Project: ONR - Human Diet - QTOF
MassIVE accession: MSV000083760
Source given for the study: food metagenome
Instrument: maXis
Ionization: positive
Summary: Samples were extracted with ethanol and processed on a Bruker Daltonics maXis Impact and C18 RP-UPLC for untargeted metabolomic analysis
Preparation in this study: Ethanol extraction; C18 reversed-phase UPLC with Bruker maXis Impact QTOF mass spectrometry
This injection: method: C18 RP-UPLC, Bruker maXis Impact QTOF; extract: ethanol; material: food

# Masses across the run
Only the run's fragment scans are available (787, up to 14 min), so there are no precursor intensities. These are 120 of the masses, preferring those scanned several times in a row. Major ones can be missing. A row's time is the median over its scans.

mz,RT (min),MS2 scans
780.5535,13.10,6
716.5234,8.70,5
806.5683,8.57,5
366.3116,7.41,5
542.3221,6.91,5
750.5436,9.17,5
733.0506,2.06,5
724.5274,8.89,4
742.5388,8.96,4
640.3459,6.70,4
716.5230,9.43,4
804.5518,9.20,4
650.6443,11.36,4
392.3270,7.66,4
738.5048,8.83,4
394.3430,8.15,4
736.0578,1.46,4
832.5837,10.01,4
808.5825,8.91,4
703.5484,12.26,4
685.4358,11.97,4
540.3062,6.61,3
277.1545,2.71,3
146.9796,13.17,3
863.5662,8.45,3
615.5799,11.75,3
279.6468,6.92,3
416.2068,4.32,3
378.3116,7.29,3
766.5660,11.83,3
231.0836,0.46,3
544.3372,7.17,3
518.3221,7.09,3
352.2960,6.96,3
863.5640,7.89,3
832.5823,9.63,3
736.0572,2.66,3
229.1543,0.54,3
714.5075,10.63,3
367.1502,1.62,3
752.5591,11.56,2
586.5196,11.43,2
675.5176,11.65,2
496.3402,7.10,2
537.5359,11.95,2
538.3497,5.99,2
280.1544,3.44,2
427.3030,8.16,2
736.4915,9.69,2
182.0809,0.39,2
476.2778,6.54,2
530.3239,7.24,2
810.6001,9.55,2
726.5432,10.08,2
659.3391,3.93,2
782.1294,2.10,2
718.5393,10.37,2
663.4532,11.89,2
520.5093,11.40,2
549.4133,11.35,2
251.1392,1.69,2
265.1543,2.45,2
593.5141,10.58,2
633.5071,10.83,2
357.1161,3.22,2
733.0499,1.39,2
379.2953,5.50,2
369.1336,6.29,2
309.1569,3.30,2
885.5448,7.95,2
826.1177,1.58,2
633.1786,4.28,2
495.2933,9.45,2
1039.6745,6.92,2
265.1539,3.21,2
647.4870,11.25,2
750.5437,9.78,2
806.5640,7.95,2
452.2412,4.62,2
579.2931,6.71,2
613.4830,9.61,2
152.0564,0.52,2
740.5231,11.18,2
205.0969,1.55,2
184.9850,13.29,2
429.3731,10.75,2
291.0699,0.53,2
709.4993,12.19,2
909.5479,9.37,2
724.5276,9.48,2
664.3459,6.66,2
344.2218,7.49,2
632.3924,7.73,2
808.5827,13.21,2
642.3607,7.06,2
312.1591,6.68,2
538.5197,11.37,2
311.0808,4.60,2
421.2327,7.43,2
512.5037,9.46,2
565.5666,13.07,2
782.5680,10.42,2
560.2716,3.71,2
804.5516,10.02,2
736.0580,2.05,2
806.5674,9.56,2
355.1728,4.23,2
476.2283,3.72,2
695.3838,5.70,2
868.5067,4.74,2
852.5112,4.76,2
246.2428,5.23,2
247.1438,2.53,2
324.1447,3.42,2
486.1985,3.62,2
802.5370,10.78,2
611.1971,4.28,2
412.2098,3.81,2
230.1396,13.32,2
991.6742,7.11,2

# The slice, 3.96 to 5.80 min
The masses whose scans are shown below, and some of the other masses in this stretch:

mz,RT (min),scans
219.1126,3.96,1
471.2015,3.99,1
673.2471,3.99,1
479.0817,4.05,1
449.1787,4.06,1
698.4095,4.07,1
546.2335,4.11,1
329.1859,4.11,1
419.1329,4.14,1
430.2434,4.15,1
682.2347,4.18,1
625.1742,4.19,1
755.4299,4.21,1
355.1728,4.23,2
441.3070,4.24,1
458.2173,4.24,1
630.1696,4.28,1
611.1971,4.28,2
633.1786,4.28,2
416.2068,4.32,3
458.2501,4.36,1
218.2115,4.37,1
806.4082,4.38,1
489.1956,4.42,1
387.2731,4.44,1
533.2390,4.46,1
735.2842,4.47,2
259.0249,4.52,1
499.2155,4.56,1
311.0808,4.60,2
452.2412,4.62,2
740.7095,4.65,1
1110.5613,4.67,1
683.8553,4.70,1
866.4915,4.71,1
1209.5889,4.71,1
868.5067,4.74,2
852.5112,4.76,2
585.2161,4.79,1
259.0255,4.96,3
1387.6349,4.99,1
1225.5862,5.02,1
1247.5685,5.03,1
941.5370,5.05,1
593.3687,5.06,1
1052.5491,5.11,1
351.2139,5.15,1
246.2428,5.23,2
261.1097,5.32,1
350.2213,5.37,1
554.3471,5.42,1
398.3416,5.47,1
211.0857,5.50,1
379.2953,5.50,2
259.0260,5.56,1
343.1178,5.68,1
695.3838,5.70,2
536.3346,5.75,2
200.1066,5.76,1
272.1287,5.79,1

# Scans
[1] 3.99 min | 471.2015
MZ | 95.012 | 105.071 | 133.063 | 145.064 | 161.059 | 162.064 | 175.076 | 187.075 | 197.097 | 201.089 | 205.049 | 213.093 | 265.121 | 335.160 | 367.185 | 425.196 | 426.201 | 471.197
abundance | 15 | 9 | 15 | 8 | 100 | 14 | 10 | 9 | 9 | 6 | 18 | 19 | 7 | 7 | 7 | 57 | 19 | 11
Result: [M+H]+ of C26H30O8, probably Limonin, CC1(C)OC2CC(=O)OCC23C1CC(=O)C1(C)C3CCC2(C)C(c3ccoc3)OC(=O)C3OC321. Estimated probability 0.85.
Peak assignments: 471.197 = precursor; 425.196 = C25H29O6+; 205.049 = C11H9O4+; 187.075 = C12H11O2+; 161.059 = C10H9O2+; 145.064 = C10H9O+; 95.012 = C5H3O2+
Candidates for C26H30O8 [M+H]+, with the chance of each: Limonin, CC1(C)OC2CC(=O)OCC23C1CC(=O)C1(C)C3CCC2(C)C(c3ccoc3)OC(=O)C3OC321: 85%; something else: 15%

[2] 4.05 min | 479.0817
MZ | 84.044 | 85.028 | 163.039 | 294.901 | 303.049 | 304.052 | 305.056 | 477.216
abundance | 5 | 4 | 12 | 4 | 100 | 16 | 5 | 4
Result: [M+H]+ of C21H18O13; a weak lead is Quercetin-3-O-glucuronide, O=C(O)C1OC(Oc2c(-c3ccc(O)c(O)c3)oc3cc(O)cc(O)c3c2=O)C(O)C(O)C1O or something close to it. Estimated probability 0.57. Class: Flavonoids.
Peak assignments: 303.049 = C15H11O7+; 163.039 = C9H7O3+
Candidates for C21H18O13 [M+H]+, with the chance of each: Quercetin-3-O-glucuronide, O=C(O)C1OC(Oc2c(-c3ccc(O)c(O)c3)oc3cc(O)cc(O)c3c2=O)C(O)C(O)C1O: 10%; Quercetin 7-glucuronide, O=C(O)C1OC(Oc2cc(O)c3c(=O)c(O)c(-c4ccc(O)c(O)c4)oc3c2)C(O)C(O)C1O: 4%; something else: 86%

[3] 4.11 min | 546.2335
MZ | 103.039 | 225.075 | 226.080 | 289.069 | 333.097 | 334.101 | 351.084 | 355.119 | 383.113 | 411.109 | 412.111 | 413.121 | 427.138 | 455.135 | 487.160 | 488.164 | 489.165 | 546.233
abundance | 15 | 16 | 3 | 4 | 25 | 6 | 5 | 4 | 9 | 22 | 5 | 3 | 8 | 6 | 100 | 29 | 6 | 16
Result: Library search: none. No formula scored well. Mass differences fit C3H9N to 487.160. Small ions: 103.039 C4H7O3+.

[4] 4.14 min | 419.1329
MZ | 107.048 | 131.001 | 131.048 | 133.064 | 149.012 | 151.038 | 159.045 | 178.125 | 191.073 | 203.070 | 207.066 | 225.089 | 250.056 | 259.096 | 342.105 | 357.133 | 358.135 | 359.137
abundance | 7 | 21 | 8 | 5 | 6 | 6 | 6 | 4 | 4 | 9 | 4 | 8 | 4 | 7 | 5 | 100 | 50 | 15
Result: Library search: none. Ranked ion formulas (unconfirmed): C20H18F3N4O3+ 0.15.

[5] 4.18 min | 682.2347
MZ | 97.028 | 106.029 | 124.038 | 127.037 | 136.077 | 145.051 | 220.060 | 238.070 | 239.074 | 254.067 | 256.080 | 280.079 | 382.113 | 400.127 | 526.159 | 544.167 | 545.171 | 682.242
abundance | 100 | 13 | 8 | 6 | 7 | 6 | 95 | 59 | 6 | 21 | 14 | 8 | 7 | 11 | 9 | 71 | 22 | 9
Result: Likely formula C31H39NO16 ([M+H]+, ion C31H40NO16+). Estimated probability 0.81.
Peak assignments: 544.167 = C23H30NO14+; 382.113 = C17H20NO9+; 256.080 = C11H14NO6+; 238.070 = C11H12NO5+; 220.060 = C11H10NO4+; 124.038 = C6H6NO2+; 106.029 = C6H4NO+; 97.028 = C5H5O2+

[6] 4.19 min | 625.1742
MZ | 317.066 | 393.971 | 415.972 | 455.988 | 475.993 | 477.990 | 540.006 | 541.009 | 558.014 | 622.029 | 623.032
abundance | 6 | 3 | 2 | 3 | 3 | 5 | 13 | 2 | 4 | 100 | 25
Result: Ion formula C28H33O16+; adduct and structure open. Much of the strong signal is not assigned to this ion.

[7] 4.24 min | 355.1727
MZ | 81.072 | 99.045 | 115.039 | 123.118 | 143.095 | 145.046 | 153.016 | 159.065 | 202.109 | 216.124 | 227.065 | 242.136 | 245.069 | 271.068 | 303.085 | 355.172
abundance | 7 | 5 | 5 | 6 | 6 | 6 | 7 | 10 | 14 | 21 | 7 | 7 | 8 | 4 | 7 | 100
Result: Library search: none. No formula scored well. Small ions: 159.065 C7H11O4+, 115.039 C5H7O3+, 99.045 C5H7O2+.

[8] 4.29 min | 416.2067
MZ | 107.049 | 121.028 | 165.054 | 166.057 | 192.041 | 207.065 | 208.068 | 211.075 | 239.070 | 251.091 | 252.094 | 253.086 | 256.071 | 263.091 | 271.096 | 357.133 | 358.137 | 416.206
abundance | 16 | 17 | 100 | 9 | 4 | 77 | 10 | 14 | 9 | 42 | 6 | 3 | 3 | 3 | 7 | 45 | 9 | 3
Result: Best ion formula, uncertain: C23H30NO6+. Estimated probability 0.55.
Peak assignments: 416.206 = precursor; 357.133 = C20H21O6+; 271.096 = C16H15O4+; 251.091 = C13H15O5+; 239.070 = C15H11O3+; 211.075 = C14H11O2+; 207.065 = C11H11O4+; 165.054 = C9H9O3+; 121.028 = C7H5O2+; 107.049 = C7H7O+

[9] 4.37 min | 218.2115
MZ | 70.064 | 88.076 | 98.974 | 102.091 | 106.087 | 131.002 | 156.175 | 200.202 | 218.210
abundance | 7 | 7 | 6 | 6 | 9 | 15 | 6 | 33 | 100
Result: Ion formula C12H28NO2+; adduct and structure open. This scan alone may not settle the call.

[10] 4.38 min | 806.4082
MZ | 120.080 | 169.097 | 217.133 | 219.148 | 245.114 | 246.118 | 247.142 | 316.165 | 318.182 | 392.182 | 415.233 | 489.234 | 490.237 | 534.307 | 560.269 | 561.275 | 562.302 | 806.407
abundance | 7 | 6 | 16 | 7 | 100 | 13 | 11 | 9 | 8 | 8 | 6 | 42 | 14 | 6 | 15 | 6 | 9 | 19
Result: [M+H]+ of C41H55N7O10; a weak lead is CC(NC(=O)C(NC(=O)C(N)Cc1ccccc1)C(C)C)C(=O)N1CCCC1C(=O)NC(Cc1ccccc1)C(=O)N1CCCC1C(=O)NC(CCC(=O)O)C(=O)O or something close to it. Estimated probability 0.60. Class: Carboxylic acids and derivatives.
Peak assignments: 806.407 = precursor; 489.234 = C24H33N4O7+; 316.165 = C17H22N3O3+; 247.142 = C12H17N5O+•; 219.148 = C13H19N2O+; 217.133 = C13H17N2O+; 169.097 = C8H13N2O2+; 120.080 = C8H10N+

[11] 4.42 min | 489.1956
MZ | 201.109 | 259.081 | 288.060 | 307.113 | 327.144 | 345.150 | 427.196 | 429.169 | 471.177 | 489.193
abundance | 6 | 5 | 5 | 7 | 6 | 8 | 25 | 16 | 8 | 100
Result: Ion formula C20H34NaO12+; adduct and structure open. This scan alone may not settle the call.

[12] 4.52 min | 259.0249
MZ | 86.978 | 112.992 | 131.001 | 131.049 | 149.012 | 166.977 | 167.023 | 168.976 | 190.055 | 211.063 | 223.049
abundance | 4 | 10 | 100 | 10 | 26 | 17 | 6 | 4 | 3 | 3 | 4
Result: Reads as metal adduct ion. Estimated probability 0.82.

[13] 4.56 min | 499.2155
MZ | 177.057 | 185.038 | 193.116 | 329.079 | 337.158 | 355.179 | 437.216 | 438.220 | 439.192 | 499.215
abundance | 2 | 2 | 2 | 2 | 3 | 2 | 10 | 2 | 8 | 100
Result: Likely formula C22H36O11 ([M+Na]+, ion C22H36NaO11+).

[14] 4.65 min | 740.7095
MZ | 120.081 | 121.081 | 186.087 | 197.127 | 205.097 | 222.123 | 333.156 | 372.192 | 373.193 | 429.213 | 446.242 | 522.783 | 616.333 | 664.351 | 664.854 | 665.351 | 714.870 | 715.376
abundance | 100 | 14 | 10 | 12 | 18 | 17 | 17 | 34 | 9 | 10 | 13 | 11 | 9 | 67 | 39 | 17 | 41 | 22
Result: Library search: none. No formula scored well. Small ions: 120.081 C8H10N+. Possible markers: 120.081 (phenylalanine immonium).

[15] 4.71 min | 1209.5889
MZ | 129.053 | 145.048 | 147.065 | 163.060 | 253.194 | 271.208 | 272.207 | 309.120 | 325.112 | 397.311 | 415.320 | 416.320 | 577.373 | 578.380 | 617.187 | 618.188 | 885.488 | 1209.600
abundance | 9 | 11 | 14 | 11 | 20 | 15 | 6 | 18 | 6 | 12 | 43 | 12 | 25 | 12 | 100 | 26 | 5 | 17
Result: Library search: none. No formula scored well. Small ions: 163.060 C6H11O5+, 147.065 C6H11O4+.

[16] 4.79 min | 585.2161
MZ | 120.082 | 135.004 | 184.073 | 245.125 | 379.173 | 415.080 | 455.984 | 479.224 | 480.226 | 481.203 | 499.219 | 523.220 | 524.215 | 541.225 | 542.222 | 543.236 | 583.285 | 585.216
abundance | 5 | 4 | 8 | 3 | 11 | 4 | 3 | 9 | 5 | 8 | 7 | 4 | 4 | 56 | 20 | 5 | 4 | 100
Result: Likely formula C25H38O14 ([M+Na]+, ion C25H38NaO14+). This scan alone may not settle the call. Estimated probability 0.71.
Peak assignments: 585.216 = precursor; 541.225 = C24H38NaO12+; 481.203 = C22H34NaO10+; 479.224 = C23H36NaO9+; 379.173 = C18H28NaO7+

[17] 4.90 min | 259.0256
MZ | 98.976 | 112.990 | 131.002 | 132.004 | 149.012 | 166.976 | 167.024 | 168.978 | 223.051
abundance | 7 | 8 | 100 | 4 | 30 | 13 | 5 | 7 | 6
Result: Reads as metal adduct ion. Estimated probability 0.82.

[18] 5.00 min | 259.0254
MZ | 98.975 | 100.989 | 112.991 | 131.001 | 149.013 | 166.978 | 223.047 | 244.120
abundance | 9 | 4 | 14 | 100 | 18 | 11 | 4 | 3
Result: Reads as metal adduct ion. Estimated probability 0.82.

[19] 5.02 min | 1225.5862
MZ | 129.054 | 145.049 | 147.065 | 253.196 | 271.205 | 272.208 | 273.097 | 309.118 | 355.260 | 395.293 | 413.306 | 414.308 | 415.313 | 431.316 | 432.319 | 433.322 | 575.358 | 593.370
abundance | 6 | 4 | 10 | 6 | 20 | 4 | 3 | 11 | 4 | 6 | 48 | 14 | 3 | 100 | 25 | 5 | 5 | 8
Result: C57H92O28, [M+H]+, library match (level 2). SMILES CC1OC(OC2C(CO)OC(OC3CCC4(C)C(=CCC5C4CCC4(C)C5CC5OC6(CCC(C)(COC7OC(CO)C(O)C(O)C7O)O6)C(C)C54)C3)C(OC3OC(CO)C(O)C(OC4OC(CO)C(O)C(O)C4O)C3O)C2O)C(O)C(O)C1O Stereochemistry is not determined.
Peak assignments: 431.316 = C27H43O4+; 413.306 = C27H41O3+; 395.293 = C27H39O2+; 309.118 = C12H21O9+; 273.097 = C12H17O7+; 271.205 = C19H27O+; 253.196 = C19H25+; 147.065 = C6H11O4+; 145.049 = C6H9O4+; 129.054 = C6H9O3+

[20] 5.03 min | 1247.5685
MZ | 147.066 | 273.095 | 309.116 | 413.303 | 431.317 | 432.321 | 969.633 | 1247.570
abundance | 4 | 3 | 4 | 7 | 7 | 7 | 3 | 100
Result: Comes out with scan 19, and together they fit one molecule, C57H92O28, as [M+H]+ there and [M+Na]+ here. So this ion is probably C57H92NaO28+.
Peak assignments: 1247.570 = precursor; 413.303 = C25H42NaO3+; 309.116 = C10H22NaO9+; 273.095 = C10H18NaO7+
Candidates for C57H92O28 [M+Na]+, with the chance of each: CC1OC(OC2C(CO)OC(OC3CCC4(C)C(=CCC5C4CCC4(C)C5CC5OC6(CCC(C)(COC7OC(CO)C(O)C(O)C7O)O6)C(C)C54)C3)C(OC3OC(CO)C(O)C(OC4OC(CO)C(O)C(O)C4O)C3O)C2O)C(O)C(O)C1O: 14%; Platycodin D, CC1OC(OC2C(OC(=O)C34CCC(C)(C)CC3C3=CCC5C6(C)CC(O)C(OC7OC(CO)C(O)C(O)C7O)C(CO)(CO)C6CCC5(C)C3(C)CC4O)OCC(O)C2O)C(O)C(O)C1OC1OCC(O)C(OC2OCC(O)(CO)C2O)C1O: 4%; Avenacoside B, CC1OC(OC2C(OC3CCC4(C)C(=CCC5C4CCC4(C)C5CC5OC6(CCC(C)(COC7OC(CO)C(O)C(O)C7O)O6)C(C)C54)C3)OC(CO)C(OC3OC(CO)C(O)C(OC4OC(CO)C(O)C(O)C4O)C3O)C2O)C(O)C(O)C1O: 3%; something else: 79%

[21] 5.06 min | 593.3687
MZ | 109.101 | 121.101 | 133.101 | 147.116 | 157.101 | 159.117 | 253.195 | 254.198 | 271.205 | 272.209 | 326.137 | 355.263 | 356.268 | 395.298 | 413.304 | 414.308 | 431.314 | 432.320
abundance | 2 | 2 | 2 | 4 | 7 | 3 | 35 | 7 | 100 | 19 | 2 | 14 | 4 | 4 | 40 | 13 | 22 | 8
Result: [M+H]+ of C33H52O9; a weak lead is CC1C2C(CC3C4CC=C5CC(O)CCC5(C)C4CCC32C)OC12CCC(C)(COC1OC(CO)C(O)C(O)C1O)O2 or something close to it. Estimated probability 0.50. Class: Steroids and steroid derivatives.
Peak assignments: 431.314 = C27H43O4+; 413.304 = C27H41O3+; 395.298 = C20H43O7+; 355.263 = C24H35O2+; 271.205 = C19H27O+; 253.195 = C19H25+; 157.101 = C12H13+

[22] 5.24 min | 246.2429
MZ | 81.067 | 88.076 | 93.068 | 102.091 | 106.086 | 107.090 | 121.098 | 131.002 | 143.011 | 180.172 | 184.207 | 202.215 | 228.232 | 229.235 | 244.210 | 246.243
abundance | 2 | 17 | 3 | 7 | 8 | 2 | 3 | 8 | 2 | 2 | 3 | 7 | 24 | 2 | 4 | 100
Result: Ion formula C14H32NO2+; adduct and structure open. This scan alone may not settle the call. Estimated probability 0.98.
Peak assignments: 246.243 = precursor; 228.232 = C14H30NO+

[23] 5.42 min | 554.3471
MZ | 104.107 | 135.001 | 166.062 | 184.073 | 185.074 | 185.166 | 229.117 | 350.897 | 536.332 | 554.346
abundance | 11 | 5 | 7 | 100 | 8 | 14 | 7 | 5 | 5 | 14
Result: Likely formula C26H52NO9P ([M+H]+, ion C26H53NO9P+). Estimated probability 0.94. Class: Glycerophospholipids.
Peak assignments: 554.346 = precursor; 536.332 = C26H51NO8P+; 184.073 = C5H15NO4P+; 166.062 = C5H13NO3P+; 104.107 = C5H14NO+
Candidates for C26H52NO9P [M+H]+, with the chance of each: CC(=O)OC(COCCCCCCCCCCCCCCCC(=O)O)COP(=O)([O-])OCC[N+](C)(C)C: 9%; something else: 91%

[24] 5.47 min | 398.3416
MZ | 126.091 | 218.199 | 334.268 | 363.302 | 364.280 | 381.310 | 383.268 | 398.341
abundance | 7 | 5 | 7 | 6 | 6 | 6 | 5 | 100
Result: Best ion formula, uncertain: C27H44NO+.

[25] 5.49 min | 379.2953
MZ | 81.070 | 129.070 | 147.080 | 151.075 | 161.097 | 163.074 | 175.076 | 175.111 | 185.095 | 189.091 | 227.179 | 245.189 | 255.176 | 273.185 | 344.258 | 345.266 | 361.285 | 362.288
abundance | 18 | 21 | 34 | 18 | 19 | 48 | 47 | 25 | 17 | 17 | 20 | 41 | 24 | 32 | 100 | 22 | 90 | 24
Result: Best ion formula, uncertain: C22H39N2O3+. Estimated probability 0.54.
Peak assignments: 361.285 = C22H37N2O2+; 345.266 = C22H35NO2+•; 344.258 = C22H34NO2+; 245.189 = C17H25O+; 189.091 = C12H13O2+; 185.095 = C13H13O+; 175.111 = C12H15O+; 175.076 = C11H11O2+; 163.074 = C10H11O2+; 151.075 = C9H11O2+; 147.080 = C10H11O+; 129.070 = C10H9+; 81.070 = C6H9+

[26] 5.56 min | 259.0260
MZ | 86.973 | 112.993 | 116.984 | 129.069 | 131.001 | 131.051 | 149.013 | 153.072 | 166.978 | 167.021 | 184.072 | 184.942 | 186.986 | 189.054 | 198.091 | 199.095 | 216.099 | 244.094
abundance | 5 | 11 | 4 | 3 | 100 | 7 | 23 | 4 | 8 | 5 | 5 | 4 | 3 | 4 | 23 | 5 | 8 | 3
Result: Reads as metal adduct ion. Estimated probability 0.82.

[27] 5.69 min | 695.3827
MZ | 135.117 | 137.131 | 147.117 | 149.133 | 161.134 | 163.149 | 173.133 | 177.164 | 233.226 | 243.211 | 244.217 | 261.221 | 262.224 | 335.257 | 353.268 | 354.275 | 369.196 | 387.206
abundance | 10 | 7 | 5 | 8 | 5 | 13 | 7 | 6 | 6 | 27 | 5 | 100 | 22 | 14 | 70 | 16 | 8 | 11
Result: Best ion formula, uncertain: C33H59O15+. Estimated probability 0.55.
Peak assignments: 353.268 = C21H37O4+; 335.257 = C21H35O3+; 261.221 = C18H29O+; 243.211 = C18H27+; 233.226 = C17H29+; 177.164 = C13H21+; 173.133 = C13H17+; 163.149 = C12H19+; 149.133 = C11H17+; 147.117 = C11H15+; 135.117 = C10H15+

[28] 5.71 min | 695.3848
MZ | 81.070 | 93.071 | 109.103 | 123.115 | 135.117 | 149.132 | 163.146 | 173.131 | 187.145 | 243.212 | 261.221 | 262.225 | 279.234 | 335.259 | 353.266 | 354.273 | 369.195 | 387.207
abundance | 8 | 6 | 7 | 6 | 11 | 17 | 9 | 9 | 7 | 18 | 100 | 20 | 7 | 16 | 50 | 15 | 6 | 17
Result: Best ion formula, uncertain: C33H59O15+. This ion alone may not settle the call.

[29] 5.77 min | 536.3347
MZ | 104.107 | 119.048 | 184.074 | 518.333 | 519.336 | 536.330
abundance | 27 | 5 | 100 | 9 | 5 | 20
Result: Ion formula C26H51NO8P+; adduct and structure open.

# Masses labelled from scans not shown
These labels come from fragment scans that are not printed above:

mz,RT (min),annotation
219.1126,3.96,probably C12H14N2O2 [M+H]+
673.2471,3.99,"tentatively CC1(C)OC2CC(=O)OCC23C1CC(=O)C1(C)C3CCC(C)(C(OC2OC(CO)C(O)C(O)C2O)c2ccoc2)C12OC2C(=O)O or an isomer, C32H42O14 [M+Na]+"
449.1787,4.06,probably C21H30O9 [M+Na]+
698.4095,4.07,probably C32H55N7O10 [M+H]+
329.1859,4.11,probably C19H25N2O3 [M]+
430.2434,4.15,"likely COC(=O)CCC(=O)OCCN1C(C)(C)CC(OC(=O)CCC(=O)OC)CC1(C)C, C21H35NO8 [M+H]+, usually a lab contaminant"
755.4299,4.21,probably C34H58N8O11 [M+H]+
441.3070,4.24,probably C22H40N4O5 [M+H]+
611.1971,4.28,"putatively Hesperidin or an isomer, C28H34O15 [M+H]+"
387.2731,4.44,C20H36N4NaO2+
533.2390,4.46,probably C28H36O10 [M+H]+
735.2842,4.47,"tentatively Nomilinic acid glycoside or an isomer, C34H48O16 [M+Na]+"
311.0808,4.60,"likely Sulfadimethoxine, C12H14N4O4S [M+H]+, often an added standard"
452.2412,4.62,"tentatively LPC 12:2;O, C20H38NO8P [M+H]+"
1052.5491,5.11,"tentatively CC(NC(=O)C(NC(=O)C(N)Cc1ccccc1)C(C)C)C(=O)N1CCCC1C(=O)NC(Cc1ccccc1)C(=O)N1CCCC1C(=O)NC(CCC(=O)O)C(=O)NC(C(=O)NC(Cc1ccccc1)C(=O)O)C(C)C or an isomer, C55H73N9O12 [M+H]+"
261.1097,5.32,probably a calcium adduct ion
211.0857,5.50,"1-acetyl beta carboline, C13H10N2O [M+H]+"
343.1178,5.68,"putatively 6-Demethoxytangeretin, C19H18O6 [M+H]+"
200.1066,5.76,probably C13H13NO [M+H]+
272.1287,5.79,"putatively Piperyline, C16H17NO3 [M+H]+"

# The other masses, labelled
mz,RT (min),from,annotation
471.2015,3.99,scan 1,"likely Limonin, C26H30O8 [M+H]+"
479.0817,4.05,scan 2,"tentatively Quercetin-3-O-glucuronide or an isomer, C21H18O13 [M+H]+"
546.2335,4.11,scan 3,unlabelled
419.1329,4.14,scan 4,unlabelled
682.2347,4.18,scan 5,probably C31H39NO16 [M+H]+
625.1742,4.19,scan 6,probably C28H33O16+ (the spectrum may be mixed)
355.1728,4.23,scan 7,unlabelled
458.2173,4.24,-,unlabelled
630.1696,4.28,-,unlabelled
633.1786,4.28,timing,probably [M+Na]+ of the molecule that gives 611.1971 (putatively Hesperidin or an isomer)
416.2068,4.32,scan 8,tentatively C23H30NO6+
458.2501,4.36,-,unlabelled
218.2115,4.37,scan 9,probably C12H28NO2+
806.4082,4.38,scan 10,"tentatively CC(NC(=O)C(NC(=O)C(N)Cc1ccccc1)C(C)C)C(=O)N1CCCC1C(=O)NC(Cc1ccccc1)C(=O)N1CCCC1C(=O)NC(CCC(=O)O)C(=O)O or an isomer, C41H55N7O10 [M+H]+"
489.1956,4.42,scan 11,probably C20H34NaO12+
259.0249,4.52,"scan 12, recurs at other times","probably a metal adduct ion (perhaps background, or a peak's tail)"
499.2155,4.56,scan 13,probably C22H36O11 [M+Na]+
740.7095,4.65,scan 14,unlabelled
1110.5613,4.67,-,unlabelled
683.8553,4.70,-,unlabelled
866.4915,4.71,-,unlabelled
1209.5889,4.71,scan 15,unlabelled
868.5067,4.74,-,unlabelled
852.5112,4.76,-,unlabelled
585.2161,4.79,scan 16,probably C25H38O14 [M+Na]+
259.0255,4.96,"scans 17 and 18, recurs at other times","probably a metal adduct ion (perhaps background, or a peak's tail)"
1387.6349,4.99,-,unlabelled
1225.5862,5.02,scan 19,"putatively CC1OC(OC2C(CO)OC(OC3CCC4(C)C(=CCC5C4CCC4(C)C5CC5OC6(CCC(C)(COC7OC(CO)C(O)C(O)C7O)O6)C(C)C54)C3)C(OC3OC(CO)C(O)C(OC4OC(CO)C(O)C(O)C4O)C3O)C2O)C(O)C(O)C1O or an isomer, C57H92O28 [M+H]+"
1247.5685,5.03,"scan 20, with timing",probably [M+Na]+ of the molecule that gives 1225.5862 (C57H92O28)
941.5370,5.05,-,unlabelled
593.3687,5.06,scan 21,"tentatively CC1C2C(CC3C4CC=C5CC(O)CCC5(C)C4CCC32C)OC12CCC(C)(COC1OC(CO)C(O)C(O)C1O)O2 or an isomer, C33H52O9 [M+H]+"
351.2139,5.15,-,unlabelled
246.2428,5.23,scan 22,probably C14H32NO2+
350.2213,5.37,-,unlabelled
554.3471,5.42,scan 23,probably C26H52NO9P [M+H]+
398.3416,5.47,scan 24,tentatively C27H44NO+
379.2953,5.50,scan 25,tentatively C22H39N2O3+
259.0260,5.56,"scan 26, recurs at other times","probably a metal adduct ion (perhaps background, or a peak's tail)"
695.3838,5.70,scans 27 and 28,tentatively C33H59O15+
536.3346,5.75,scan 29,probably C26H51NO8P+

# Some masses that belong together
- At 4.28 min, 2 masses probably come from one molecule, putatively Hesperidin or an isomer (C28H34O15): 611.1971 [M+H]+ and 633.1786 [M+Na]+.
- At 5.02 min, 2 masses probably come from one molecule, putatively CC1OC(OC2C(CO)OC(OC3CCC4(C)C(=CCC5C4CCC4(C)C5CC5OC6(CCC(C)(COC7OC(CO)C(O)C(O)C7O)O6)C(C)C54)C3)C(OC3OC(CO)C(O)C(OC4OC(CO)C(O)C(O)C4O)C3O)C2O)C(O)C(O)C1O or an isomer (C57H92O28): 1225.5862 [M+H]+ and 1247.5685 [M+Na]+.